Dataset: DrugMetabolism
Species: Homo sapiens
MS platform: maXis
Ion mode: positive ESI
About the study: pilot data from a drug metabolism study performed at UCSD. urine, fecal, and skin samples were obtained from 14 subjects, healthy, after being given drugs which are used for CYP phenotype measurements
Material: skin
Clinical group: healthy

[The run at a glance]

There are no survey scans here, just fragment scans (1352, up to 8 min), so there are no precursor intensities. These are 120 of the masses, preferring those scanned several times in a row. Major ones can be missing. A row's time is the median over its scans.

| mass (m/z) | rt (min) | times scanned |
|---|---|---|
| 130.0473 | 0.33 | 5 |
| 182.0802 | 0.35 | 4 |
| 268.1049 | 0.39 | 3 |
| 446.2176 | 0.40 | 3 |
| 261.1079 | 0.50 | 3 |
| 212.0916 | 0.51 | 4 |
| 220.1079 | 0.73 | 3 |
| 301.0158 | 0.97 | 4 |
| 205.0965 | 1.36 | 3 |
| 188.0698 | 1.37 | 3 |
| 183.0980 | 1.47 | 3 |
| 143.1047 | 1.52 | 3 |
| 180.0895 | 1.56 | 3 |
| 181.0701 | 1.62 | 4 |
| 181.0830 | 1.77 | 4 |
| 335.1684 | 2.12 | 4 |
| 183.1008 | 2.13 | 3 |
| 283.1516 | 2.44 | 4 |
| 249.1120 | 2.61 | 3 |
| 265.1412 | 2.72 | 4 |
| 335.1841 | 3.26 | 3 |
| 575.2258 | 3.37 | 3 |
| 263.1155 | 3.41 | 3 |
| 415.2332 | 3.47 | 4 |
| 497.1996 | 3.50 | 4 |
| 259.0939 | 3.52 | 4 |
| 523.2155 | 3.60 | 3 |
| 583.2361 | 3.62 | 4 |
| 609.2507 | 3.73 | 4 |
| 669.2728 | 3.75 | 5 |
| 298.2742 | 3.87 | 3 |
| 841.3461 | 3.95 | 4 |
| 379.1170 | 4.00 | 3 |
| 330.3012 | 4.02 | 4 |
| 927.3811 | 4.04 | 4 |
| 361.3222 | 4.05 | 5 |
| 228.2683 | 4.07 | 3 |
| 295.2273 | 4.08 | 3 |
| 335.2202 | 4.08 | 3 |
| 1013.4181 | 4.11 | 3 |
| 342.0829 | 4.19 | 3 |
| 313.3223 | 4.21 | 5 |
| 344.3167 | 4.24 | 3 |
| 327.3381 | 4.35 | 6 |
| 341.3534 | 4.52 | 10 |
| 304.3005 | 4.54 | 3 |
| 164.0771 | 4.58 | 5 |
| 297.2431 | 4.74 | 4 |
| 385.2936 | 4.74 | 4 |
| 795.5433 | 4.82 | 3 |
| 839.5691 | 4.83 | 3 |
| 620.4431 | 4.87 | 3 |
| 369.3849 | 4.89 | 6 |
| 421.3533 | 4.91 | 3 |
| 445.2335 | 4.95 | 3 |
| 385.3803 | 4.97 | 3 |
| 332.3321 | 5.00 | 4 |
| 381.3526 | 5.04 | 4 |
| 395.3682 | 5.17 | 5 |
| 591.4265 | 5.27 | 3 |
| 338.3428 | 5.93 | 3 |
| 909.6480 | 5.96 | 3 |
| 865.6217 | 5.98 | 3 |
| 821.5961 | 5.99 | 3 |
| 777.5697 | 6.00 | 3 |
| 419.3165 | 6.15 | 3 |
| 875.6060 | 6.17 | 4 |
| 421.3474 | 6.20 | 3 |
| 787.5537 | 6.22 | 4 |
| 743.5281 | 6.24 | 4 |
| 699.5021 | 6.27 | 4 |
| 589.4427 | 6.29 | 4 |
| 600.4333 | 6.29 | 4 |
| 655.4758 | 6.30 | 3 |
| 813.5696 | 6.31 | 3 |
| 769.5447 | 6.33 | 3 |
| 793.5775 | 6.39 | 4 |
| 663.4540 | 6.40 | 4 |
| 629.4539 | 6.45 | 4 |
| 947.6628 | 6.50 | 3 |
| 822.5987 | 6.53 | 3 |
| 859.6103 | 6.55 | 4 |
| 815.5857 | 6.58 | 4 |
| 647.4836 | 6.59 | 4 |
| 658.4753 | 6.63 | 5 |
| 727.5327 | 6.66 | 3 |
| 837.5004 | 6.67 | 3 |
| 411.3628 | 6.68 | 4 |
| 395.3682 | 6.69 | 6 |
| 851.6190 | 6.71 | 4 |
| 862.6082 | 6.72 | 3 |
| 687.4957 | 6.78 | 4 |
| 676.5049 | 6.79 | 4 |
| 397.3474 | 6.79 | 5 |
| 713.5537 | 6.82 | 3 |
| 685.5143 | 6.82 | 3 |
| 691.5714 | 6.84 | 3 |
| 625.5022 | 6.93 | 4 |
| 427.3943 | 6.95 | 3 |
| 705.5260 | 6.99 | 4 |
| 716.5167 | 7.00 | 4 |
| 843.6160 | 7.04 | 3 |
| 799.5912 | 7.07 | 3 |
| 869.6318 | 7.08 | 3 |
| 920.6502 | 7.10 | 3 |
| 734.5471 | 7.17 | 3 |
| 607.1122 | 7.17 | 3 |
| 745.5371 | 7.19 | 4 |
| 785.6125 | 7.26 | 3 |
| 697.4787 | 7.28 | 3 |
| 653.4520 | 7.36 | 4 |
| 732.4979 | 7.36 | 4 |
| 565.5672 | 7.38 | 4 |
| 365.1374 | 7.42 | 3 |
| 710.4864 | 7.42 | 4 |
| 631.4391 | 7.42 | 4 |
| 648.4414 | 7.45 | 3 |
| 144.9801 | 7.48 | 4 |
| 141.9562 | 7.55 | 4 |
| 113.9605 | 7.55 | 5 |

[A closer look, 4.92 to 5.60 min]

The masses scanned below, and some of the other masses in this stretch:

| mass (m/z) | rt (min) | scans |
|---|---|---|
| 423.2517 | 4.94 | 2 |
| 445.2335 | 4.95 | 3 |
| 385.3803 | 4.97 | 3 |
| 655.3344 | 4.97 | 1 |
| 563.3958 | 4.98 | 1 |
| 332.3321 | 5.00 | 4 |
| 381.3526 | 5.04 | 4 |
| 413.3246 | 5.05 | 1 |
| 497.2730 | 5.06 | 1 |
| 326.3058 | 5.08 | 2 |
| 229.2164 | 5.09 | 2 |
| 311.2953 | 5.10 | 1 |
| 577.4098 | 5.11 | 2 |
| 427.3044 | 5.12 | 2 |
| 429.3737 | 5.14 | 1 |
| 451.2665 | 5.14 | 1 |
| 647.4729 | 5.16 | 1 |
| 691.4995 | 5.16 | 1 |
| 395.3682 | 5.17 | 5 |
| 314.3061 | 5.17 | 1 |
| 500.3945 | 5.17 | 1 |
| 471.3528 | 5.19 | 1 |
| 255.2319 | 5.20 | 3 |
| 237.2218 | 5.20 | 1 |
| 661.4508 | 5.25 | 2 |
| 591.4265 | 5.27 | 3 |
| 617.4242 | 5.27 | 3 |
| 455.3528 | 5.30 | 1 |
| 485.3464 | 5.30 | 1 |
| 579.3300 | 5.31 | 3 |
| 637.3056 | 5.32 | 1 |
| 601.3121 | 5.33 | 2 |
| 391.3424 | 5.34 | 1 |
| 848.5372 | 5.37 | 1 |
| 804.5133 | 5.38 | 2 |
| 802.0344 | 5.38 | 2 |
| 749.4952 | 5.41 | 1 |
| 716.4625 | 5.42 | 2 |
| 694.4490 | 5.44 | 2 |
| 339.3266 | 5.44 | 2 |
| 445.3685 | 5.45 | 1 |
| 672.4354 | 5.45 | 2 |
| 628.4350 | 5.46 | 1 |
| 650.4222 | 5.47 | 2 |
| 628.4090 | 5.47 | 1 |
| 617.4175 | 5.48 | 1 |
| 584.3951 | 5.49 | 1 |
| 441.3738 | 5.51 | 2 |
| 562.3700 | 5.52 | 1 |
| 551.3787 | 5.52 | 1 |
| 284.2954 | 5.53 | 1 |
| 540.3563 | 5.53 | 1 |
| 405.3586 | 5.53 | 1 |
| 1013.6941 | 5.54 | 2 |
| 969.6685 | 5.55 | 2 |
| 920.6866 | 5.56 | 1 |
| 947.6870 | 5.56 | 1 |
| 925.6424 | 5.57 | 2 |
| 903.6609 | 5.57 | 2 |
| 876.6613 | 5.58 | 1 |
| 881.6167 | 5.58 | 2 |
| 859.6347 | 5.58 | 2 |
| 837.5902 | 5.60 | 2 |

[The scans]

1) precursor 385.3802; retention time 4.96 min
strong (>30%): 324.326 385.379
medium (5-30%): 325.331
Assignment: Likely formula C23H48N2O2 ([M+H]+, ion C23H49N2O2+). (p = 0.72).
Peaks:
  m/z 324.326 C21H42NO+ loss of C2H7NO
  m/z 385.379 C23H49N2O2+ (precursor)
Chance of each structure for C23H48N2O2 [M+H]+:
  N,N-dimethyl-3-(octadecanoylamino)propan-1-amine oxide, CCCCCCCCCCCCCCCCCC(=O)NCCC[N+](C)(C)[O-]: 49%
  something else: 51%

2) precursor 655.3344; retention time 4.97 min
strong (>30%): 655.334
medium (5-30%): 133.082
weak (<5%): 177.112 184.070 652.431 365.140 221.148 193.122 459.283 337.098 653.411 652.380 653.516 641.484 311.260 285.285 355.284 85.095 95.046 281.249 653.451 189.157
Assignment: No confident formula. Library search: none.

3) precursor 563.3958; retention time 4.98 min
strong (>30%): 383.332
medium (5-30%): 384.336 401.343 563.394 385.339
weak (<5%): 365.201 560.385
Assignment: Ion formula probably C33H55O7+. (p = 0.52).
Peaks:
  m/z 383.332 C27H43O+ loss of C6H12O6
  m/z 401.343 C27H45O2+ loss of C6H10O5
  m/z 563.394 C33H55O7+ (precursor)

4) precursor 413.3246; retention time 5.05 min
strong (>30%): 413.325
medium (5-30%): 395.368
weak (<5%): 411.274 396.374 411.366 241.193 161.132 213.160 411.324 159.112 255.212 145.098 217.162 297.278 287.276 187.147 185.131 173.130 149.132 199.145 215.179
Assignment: Ion formula probably C22H46NaO5+. Another ion of the same compound would help confirm this.

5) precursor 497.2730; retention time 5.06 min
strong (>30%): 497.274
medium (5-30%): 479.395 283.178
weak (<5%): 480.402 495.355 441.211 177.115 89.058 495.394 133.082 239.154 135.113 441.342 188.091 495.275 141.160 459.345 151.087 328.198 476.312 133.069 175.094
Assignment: Ion formula C24H42NaO9+; adduct and structure open. Another ion of the same compound would help confirm this.

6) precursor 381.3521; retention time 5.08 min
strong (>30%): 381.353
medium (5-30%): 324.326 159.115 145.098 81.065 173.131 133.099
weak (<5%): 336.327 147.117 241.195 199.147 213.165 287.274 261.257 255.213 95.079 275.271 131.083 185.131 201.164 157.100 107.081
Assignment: Ion formula probably C28H45+. A better scan would help confirm this.

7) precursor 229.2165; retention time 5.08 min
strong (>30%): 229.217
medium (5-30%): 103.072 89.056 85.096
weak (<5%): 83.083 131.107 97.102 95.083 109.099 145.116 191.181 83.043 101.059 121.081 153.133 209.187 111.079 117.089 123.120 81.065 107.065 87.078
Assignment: Ion formula C14H29O2+; adduct and structure open. A better scan would help confirm this.

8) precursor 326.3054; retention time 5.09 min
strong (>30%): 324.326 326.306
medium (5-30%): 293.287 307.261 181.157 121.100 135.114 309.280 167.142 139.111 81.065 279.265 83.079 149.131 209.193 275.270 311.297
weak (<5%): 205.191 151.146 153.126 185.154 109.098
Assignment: Ion formula probably C20H40NO2+.

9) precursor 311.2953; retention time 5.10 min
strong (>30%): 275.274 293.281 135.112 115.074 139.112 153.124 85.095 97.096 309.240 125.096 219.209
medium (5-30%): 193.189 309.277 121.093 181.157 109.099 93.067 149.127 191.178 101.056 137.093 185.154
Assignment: Neutral losses: 2 H2O to 275.274. No confident formula. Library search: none.

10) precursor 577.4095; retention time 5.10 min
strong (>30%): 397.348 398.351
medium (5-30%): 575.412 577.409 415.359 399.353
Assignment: Ion formula probably C34H57O7+. A better scan would help confirm this. (p = 0.78).
Peaks:
  m/z 397.348 C28H45O+ loss of C6H12O6
  m/z 415.359 C28H47O2+ loss of C6H10O5
  m/z 577.409 C34H57O7+ (precursor)
Chance of each structure for C34H56O7 [M+H]+:
  CC1CCC2(CC3CC4C5CCC6CC(OC7OC(CO)C(O)C(O)C7O)CCC6(C)C5CCC4(C)C3C2C)OC1: 16%
  CC(C)C(C)CCC(C)C1CCC2C3CC=C4CC(OC5OC(CO)C(O)C(O)C5O)CCC4(C)C3C(=O)CC12C: 10%
  something else: 74%

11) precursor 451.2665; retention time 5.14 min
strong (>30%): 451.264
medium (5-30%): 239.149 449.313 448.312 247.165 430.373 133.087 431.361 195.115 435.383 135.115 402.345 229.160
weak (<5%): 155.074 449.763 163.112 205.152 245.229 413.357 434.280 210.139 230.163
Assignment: Ion formula probably C23H40NaO7+. Another ion of the same compound would help confirm this.

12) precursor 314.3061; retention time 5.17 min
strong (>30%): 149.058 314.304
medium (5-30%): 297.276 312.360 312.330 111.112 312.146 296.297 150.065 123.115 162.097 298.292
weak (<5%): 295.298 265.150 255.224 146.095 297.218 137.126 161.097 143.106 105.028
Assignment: Ion formula probably C19H40NO2+.

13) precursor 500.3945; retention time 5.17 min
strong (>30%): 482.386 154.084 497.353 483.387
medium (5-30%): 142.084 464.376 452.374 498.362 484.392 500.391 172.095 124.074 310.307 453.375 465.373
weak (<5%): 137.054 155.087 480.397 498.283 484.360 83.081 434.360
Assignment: Ion formula probably C28H54NO6+. (p = 0.83).
Peaks:
  m/z 124.074 C7H10NO+
  m/z 142.084 C7H12NO2+
  m/z 154.084 C8H12NO2+
  m/z 172.095 C8H14NO3+
  m/z 310.307 C20H40NO+ loss of C8H14O5
  m/z 452.374 C27H50NO4+ loss of CH4O2
  m/z 464.376 C28H50NO4+ loss of 2 H2O
  m/z 482.386 C28H52NO5+ loss of H2O
  m/z 500.391 C28H54NO6+ (precursor)

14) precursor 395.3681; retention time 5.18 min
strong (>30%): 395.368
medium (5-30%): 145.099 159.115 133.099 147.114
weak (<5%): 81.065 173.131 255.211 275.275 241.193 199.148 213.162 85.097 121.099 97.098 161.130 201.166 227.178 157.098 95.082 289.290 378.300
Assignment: Ion formula probably C29H47+. (p = 0.88). Likely class: Steroids and steroid derivatives.
Peaks:
  m/z 121.099 C9H13+
  m/z 145.099 C11H13+
  m/z 159.115 C12H15+
  m/z 173.131 C13H17+
  m/z 199.148 C15H19+ loss of C14H28
  m/z 213.162 C16H21+ loss of C13H26
  m/z 227.178 C17H23+ loss of C12H24
  m/z 241.193 C18H25+ loss of C11H22
  m/z 255.211 C19H27+ loss of C10H20
  m/z 275.275 C20H35+ loss of C9H12
  m/z 289.290 C21H37+ loss of C8H10
  m/z 395.368 C29H47+ (precursor)
Chance of each structure:
  Ikshusterol, CCC(CCC(C)C1CCC2C3C(O)C=C4CC(O)CCC4(C)C3CCC12C)C(C)C as [M+H-2H2O]+: 19%
  Stigmast-4-ene-3,6-diol, CCC(CCC(C)C1CCC2C3CC(O)C4=CC(O)CCC4(C)C3CCC12C)C(C)C as [M+H-2H2O]+: 4%
  CCC(CCC(C)C1CCC2C3C=CC4=CC=CCC4(C)C3CCC12C)C(C)C as [M+H]+: 4%
  something else: 73%

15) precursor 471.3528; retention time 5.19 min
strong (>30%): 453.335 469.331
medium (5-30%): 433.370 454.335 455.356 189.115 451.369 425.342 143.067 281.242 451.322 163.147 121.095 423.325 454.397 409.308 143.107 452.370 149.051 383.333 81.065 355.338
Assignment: Fragments with one fitting formula: 143.107 C8H15O2+. No confident formula. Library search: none.

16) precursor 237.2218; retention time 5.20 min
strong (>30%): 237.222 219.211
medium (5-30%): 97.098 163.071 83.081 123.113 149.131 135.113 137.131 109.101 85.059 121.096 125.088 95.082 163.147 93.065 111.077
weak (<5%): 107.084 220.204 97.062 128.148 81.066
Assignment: Ion formula C16H29O+; adduct and structure open.

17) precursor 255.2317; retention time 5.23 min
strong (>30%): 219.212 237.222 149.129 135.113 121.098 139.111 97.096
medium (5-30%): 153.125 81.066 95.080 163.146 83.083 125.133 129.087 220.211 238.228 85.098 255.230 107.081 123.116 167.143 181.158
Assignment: Ion formula C16H31O2+; adduct and structure open.

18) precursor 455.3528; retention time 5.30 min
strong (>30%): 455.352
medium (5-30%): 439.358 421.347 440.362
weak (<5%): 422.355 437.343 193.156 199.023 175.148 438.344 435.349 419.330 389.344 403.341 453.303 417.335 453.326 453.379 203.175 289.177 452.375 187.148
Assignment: Ion formula probably C30H47O3+. A better scan would help confirm this.

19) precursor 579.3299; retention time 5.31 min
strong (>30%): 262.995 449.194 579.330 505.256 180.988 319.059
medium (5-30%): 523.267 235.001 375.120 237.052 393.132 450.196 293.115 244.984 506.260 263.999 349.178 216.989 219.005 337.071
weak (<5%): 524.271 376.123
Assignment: Ion formula probably C28H52O10P+. (p = 0.67).
Peaks:
  m/z 180.988 C4H6O6P+
  m/z 216.989 C7H6O6P+
  m/z 244.984 C8H6O7P+
  m/z 349.178 C16H30O6P+
  m/z 393.132 C16H26O9P+ loss of C12H26O
  m/z 449.194 C20H34O9P+ loss of C8H18O
  m/z 505.256 C24H42O9P+ loss of C4H10O
  m/z 523.267 C24H44O10P+ loss of C4H8
  m/z 579.330 C28H52O10P+ (precursor)

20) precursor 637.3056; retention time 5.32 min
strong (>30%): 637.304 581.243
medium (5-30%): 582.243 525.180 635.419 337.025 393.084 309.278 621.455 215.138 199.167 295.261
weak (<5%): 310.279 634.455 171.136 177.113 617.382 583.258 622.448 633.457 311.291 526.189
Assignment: Neutral losses: C4H8 to 581.243. Candidate ion formulas, none certain: C29H49O15+ 0.47. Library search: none.

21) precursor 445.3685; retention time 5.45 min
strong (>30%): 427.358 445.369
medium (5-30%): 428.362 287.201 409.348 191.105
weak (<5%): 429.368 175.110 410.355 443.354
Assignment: Likely formula C29H48O3 ([M+H]+, ion C29H49O3+). (p = 0.98). Likely class: Steroids and steroid derivatives.
Peaks:
  m/z 175.110 C12H15O+
  m/z 191.105 C12H15O2+
  m/z 287.201 C19H27O2+ loss of C10H22O
  m/z 409.348 C29H45O+ loss of 2 H2O
  m/z 427.358 C29H47O2+ loss of H2O
  m/z 445.369 C29H49O3+ (precursor)

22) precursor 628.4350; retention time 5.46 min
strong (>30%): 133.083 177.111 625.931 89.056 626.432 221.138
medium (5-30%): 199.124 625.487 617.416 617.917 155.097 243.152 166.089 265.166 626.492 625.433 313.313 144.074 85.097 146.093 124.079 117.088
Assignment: Ion formula probably C34H63NO7P+. This spectrum alone may not be enough to confirm it.

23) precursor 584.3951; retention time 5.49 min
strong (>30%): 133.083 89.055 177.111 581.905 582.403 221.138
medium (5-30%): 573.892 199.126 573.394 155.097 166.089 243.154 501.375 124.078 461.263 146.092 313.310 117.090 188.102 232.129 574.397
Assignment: Ion formula probably C28H58NO11+. This spectrum alone may not be enough to confirm it.

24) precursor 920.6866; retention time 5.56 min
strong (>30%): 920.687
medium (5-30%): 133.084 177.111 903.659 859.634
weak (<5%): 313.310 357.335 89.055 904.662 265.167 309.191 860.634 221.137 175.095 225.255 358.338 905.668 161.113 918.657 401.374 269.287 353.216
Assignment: Ion formula probably C46H98NO16+. (p = 0.84).
Peaks:
  m/z 133.084 C6H13O3+
  m/z 175.095 C8H15O4+
  m/z 177.111 C8H17O4+
  m/z 221.137 C10H21O5+
  m/z 225.255 C16H33+
  m/z 309.191 C14H29O7+
  m/z 313.310 C20H41O2+
  m/z 353.216 C16H33O8+
  m/z 357.335 C22H45O3+
  m/z 401.374 C28H49O+
  m/z 859.634 C44H91O15+ loss of C2H7NO
  m/z 860.634 C43H90NO15+ loss of C3H8O
  m/z 903.659 C46H95O16+ loss of NH3
  m/z 920.687 C46H98NO16+ (precursor)

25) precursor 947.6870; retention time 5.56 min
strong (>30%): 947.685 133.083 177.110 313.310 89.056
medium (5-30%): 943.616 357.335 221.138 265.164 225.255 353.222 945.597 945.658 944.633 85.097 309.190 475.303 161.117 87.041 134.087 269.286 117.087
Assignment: Ion formula probably C48H99O17+. (p = 0.58).
Peaks:
  m/z 161.117 C8H17O3+
  m/z 177.110 C8H17O4+
  m/z 221.138 C10H21O5+
  m/z 225.255 C16H33+
  m/z 265.164 C12H25O6+
  m/z 269.286 C18H37O+
  m/z 309.190 C14H29O7+
  m/z 313.310 C20H41O2+
  m/z 353.222 C27H29+
  m/z 357.335 C22H45O3+
  m/z 475.303 C28H43O6+
  m/z 947.685 C48H99O17+ (precursor)
Chance of each structure for C48H98O17 [M+H]+:
  CCCCCCCCCCCCCCCCOCCOCCOCCOCCOCCOCCOCCOCCOCCOCCOCCOCCOCCOCCOCCOCCO: 14%
  something else: 86%

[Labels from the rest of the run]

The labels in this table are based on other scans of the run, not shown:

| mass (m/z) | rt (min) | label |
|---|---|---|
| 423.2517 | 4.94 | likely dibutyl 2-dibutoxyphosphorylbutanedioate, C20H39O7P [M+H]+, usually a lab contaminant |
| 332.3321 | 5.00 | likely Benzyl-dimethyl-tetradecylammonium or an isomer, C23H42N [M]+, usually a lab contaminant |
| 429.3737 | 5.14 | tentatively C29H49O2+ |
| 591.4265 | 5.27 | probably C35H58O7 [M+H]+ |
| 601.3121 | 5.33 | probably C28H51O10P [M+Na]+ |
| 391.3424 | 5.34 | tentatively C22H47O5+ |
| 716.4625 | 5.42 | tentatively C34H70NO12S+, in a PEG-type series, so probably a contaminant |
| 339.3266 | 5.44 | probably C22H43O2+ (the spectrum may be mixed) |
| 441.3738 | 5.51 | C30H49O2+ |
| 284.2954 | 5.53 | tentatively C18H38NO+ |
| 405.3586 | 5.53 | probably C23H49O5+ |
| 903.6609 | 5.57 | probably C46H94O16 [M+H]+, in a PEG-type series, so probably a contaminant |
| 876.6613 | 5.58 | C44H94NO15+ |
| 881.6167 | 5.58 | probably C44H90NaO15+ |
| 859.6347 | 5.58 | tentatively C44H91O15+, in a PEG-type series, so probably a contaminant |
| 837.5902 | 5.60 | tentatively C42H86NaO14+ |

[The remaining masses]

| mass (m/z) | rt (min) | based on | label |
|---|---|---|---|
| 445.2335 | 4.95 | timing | probably [M+Na]+ of the molecule that gives 423.2517 (likely dibutyl 2-dibutoxyphosphorylbutanedioate), usually a lab contaminant |
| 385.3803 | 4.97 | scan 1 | probably C23H48N2O2 [M+H]+ |
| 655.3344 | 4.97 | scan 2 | unassigned |
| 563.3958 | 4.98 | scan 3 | tentatively C33H55O7+ |
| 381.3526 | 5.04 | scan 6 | tentatively C28H45+ |
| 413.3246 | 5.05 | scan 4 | tentatively C22H46NaO5+ |
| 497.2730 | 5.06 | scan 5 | probably C24H42NaO9+ |
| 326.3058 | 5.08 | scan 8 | tentatively C20H40NO2+ |
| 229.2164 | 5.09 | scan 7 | probably C14H29O2+ |
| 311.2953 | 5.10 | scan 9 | unassigned |
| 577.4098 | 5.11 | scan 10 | tentatively C34H57O7+ |
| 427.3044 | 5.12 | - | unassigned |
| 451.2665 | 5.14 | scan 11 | tentatively C23H40NaO7+ |
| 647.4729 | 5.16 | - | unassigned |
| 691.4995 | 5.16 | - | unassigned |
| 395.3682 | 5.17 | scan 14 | tentatively C29H47+ |
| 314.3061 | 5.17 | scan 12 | tentatively C19H40NO2+ |
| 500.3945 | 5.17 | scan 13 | tentatively C28H54NO6+ |
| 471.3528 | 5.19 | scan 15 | unassigned |
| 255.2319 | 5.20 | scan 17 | probably C16H31O2+ |
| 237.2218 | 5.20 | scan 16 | probably C16H29O+ |
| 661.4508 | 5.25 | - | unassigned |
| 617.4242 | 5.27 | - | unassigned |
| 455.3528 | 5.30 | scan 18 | tentatively C30H47O3+ |
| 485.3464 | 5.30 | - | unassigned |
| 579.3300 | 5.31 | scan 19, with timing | probably [M+H]+ of the molecule that gives 601.3121 (C28H51O10P) |
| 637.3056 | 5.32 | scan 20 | unassigned |
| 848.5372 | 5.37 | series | probably an ethoxylated polymer, in a series with steps of C2H4O |
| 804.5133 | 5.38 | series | probably an ethoxylated polymer, in a series with steps of C2H4O |
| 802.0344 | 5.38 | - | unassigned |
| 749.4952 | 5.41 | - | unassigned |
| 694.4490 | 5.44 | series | probably an ethoxylated polymer, in a series with steps of C2H4O |
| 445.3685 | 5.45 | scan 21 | probably C29H48O3 [M+H]+ |
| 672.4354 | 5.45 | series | probably an ethoxylated polymer, in a series with steps of C2H4O |
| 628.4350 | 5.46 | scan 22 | tentatively C34H63NO7P+ |
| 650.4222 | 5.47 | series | probably an ethoxylated polymer, in a series with steps of C2H4O |
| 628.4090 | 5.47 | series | probably an ethoxylated polymer, in a series with steps of C2H4O |
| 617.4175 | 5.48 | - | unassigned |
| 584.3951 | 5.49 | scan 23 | tentatively C28H58NO11+ |
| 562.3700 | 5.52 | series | probably an ethoxylated polymer, in a series with steps of C2H4O |
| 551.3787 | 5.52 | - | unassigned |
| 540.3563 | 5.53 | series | probably an ethoxylated polymer, in a series with steps of C2H4O |
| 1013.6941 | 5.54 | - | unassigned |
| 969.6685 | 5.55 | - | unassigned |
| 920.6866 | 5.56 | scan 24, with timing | probably [M+NH4]+ of the molecule that gives 903.6609 (C46H94O16), in a PEG-type series, so probably a contaminant |
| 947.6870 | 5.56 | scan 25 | tentatively C48H99O17+, in a PEG-type series, so probably a contaminant |
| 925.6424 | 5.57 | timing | probably [M+Na]+ of the molecule that gives 903.6609 (C46H94O16), in a PEG-type series, so probably a contaminant |

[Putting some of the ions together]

- At 4.94 min, 2 masses probably come from one molecule, likely dibutyl 2-dibutoxyphosphorylbutanedioate (C20H39O7P), usually a lab contaminant: 423.2517 [M+H]+ and 445.2335 [M+Na]+.
- At 5.33 min, 2 masses probably come from one molecule, C28H51O10P: 601.3121 [M+Na]+ and 579.3300 [M+H]+.
- At 5.57 min, 3 masses probably come from one molecule, C46H94O16, in a PEG-type series, so probably a contaminant: 903.6609 [M+H]+, 925.6424 [M+Na]+ and 920.6866 [M+NH4]+.